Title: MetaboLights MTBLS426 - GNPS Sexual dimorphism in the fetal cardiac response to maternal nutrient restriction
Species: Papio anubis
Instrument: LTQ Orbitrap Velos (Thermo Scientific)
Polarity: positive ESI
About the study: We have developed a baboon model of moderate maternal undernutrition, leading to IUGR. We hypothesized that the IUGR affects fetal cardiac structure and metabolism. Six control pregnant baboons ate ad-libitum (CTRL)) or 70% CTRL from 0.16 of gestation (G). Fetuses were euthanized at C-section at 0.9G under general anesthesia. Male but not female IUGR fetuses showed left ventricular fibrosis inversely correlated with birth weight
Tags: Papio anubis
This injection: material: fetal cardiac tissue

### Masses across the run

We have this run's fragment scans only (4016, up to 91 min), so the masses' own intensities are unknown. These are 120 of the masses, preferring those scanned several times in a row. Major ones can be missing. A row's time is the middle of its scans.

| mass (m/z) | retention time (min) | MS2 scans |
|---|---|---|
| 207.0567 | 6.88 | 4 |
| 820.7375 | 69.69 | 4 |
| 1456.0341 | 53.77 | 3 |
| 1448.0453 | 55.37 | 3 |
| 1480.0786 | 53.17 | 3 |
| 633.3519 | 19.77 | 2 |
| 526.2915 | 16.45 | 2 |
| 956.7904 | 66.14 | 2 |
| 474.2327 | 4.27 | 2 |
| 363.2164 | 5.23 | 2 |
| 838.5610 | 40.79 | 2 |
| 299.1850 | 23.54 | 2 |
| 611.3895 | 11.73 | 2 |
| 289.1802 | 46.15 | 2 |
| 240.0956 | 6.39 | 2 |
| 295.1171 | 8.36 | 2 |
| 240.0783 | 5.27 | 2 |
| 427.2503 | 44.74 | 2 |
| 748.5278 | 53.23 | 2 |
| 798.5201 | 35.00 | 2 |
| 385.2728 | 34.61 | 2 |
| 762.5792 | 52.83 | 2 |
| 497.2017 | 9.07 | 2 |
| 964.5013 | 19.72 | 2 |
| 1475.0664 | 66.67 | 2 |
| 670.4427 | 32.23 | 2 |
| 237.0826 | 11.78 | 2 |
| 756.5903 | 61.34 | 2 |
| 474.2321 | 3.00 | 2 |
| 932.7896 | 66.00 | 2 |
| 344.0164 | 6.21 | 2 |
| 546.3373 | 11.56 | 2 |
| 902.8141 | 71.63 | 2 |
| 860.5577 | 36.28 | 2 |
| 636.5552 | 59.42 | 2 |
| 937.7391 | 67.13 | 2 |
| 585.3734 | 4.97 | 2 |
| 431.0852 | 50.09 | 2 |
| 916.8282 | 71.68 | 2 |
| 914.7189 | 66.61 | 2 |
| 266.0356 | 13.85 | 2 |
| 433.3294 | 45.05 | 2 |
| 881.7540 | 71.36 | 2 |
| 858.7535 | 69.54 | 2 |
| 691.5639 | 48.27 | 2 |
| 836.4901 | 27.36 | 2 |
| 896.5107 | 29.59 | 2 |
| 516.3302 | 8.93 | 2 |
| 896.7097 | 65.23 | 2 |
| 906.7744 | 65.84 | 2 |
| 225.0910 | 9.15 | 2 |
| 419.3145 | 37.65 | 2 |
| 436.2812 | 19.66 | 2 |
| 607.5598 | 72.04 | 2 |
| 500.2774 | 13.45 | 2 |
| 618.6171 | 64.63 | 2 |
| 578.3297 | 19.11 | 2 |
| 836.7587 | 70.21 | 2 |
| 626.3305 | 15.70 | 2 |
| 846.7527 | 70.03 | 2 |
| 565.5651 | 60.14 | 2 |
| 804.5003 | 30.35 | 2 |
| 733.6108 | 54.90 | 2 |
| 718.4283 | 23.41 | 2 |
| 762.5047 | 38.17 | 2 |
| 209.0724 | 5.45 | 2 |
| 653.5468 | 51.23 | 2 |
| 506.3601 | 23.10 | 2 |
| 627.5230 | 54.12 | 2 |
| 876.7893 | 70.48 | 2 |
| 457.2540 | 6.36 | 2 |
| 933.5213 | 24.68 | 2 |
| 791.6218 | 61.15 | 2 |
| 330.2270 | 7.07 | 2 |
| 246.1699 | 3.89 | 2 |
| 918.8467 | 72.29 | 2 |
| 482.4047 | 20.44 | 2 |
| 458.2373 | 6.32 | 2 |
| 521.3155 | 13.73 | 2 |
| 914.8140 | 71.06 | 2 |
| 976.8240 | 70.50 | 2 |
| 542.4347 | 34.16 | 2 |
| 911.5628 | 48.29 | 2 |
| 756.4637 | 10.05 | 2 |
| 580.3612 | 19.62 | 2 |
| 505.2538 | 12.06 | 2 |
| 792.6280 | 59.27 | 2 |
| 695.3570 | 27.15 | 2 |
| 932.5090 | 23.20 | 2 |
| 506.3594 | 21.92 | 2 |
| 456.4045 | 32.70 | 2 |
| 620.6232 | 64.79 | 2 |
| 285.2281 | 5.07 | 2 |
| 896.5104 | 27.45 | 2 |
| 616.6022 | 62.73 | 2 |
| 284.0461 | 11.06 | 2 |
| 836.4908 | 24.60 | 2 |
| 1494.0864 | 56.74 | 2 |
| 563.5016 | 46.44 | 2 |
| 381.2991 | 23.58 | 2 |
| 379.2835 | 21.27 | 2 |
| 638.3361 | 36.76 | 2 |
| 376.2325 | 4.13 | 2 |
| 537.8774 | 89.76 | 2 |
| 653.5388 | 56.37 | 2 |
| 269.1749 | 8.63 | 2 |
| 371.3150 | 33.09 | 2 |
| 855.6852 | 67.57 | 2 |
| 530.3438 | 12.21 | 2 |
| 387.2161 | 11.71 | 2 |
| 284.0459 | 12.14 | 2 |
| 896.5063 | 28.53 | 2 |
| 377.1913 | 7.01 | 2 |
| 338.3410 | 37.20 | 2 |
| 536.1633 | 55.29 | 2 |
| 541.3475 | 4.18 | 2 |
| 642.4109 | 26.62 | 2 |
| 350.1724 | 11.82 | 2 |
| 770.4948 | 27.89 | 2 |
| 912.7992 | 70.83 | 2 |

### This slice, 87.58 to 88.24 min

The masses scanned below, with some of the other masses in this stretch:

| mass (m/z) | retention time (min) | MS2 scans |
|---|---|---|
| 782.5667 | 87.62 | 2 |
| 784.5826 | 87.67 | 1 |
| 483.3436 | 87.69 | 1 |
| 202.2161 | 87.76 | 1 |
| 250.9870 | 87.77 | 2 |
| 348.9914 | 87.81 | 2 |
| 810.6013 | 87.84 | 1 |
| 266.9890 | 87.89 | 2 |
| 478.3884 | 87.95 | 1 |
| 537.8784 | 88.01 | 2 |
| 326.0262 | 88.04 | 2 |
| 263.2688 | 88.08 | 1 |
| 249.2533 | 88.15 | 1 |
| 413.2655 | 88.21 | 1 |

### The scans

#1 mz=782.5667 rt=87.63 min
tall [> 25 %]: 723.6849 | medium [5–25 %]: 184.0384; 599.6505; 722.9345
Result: Ion formula probably C44H81NO8P+. Some main peaks are unassigned, so the spectrum may be mixed.

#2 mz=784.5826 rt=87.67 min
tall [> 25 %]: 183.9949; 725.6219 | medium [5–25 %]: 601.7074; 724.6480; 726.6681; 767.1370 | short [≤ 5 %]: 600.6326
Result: Probably PC 36:3, C44H82NO8P, as [M+H]+.

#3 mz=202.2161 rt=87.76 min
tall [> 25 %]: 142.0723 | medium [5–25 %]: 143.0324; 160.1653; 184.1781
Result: Ion formula probably C12H28NO+. Some main peaks are unassigned, so the spectrum may be mixed.

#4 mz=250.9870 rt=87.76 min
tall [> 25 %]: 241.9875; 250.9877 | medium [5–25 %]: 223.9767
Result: Reads as inorganic or metal-containing ion. Confidence 0.80.

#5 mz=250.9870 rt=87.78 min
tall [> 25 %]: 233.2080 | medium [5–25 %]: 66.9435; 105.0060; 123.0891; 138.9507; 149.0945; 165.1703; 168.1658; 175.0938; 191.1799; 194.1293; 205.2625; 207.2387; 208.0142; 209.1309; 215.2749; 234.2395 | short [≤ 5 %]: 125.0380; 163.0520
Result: Reads as inorganic or metal-containing ion. A better scan would help confirm this. Confidence 0.78.

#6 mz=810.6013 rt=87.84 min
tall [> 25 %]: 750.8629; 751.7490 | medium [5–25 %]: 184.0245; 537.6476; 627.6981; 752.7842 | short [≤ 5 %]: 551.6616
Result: Composition C46H85NO8P+; not identified further. A better scan would help confirm this. Some main peaks are unassigned, so the spectrum may be mixed.

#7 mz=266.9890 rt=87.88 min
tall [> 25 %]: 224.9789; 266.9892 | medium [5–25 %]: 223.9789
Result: Reads as inorganic or metal-containing ion. Confidence 0.80.

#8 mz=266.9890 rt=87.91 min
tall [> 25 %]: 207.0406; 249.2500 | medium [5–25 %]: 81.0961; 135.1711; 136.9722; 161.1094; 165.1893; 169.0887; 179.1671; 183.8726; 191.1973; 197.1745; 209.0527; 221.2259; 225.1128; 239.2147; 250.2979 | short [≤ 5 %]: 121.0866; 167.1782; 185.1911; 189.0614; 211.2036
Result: Reads as inorganic or metal-containing ion. A better scan would help confirm this. Confidence 0.78.

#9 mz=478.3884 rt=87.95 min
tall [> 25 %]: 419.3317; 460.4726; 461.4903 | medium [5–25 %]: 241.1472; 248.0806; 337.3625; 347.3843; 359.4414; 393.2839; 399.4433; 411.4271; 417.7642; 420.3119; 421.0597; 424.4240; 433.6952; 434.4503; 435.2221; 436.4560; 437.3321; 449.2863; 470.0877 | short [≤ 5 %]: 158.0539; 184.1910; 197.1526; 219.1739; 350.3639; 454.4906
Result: Ion formula probably C29H52NO4+. A better scan would help confirm this. Some main peaks are unassigned, so the spectrum may be mixed.

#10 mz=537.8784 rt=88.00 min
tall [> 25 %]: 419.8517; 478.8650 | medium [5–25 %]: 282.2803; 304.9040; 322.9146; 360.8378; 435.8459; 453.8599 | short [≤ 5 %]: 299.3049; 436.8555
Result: Reads as inorganic or metal-containing ion. Confidence 0.80.

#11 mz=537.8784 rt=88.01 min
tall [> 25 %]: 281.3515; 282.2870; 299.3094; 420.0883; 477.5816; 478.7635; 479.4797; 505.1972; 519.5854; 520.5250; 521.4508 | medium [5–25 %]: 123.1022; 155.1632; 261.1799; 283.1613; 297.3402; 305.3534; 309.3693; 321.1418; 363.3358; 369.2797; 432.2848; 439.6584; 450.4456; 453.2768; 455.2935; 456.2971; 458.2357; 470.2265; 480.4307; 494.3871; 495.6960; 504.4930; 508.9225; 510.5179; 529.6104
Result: Reads as inorganic or metal-containing ion. A better scan would help confirm this. Confidence 0.78.

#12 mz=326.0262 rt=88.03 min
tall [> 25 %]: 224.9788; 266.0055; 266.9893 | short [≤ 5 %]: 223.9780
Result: Tentative formulas, best first: C12H12N3O4S2+, score 0.46. Losses from the precursor: C2H4O2 to 266.0055.

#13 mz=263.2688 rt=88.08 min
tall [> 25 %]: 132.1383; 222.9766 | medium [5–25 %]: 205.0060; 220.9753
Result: Ion formula probably C14H35N2O2+. Confidence 0.81.
Annotated peaks:
- 132.1383: C7H18NO+

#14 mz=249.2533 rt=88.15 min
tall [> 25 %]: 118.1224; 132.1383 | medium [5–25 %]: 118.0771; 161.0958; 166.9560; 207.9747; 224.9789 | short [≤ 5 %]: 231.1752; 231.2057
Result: Low-mass fragments fit 132.1383 C7H18NO+, 118.1224 C6H16NO+.

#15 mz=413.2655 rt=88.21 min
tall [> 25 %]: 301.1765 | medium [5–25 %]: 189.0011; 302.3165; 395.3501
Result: Ion formula probably C24H38NaO4+. Confidence 0.62.
Annotated peaks:
- 301.1765: C17H26NaO3+

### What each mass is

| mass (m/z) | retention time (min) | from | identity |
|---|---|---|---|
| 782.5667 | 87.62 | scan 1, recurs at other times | tentatively C44H81NO8P+ (the spectrum may be mixed) (perhaps background, or a peak's tail) |
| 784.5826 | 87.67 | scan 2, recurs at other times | likely PC 36:3, C44H82NO8P [M+H]+ (perhaps background, or a peak's tail) |
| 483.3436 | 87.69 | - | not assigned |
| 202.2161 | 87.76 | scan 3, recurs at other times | tentatively C12H28NO+ (the spectrum may be mixed) (perhaps background, or a peak's tail) |
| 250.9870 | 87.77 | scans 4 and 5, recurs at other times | probably an inorganic or metal-containing ion (perhaps background, or a peak's tail) |
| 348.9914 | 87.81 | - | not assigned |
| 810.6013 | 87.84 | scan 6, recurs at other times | probably C46H85NO8P+ (the spectrum may be mixed) (perhaps background, or a peak's tail) |
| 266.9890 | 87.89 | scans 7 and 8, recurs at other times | probably an inorganic or metal-containing ion (perhaps background, or a peak's tail) |
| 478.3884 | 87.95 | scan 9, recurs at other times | tentatively C29H52NO4+ (the spectrum may be mixed) (perhaps background, or a peak's tail) |
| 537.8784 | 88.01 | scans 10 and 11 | probably an inorganic or metal-containing ion |
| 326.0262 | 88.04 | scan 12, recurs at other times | not assigned (perhaps background, or a peak's tail) |
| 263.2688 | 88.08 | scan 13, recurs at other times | tentatively C14H35N2O2+ (perhaps background, or a peak's tail) |
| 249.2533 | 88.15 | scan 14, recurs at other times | not assigned (perhaps background, or a peak's tail) |
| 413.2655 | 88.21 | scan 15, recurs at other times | tentatively C24H38NaO4+ (perhaps background, or a peak's tail) |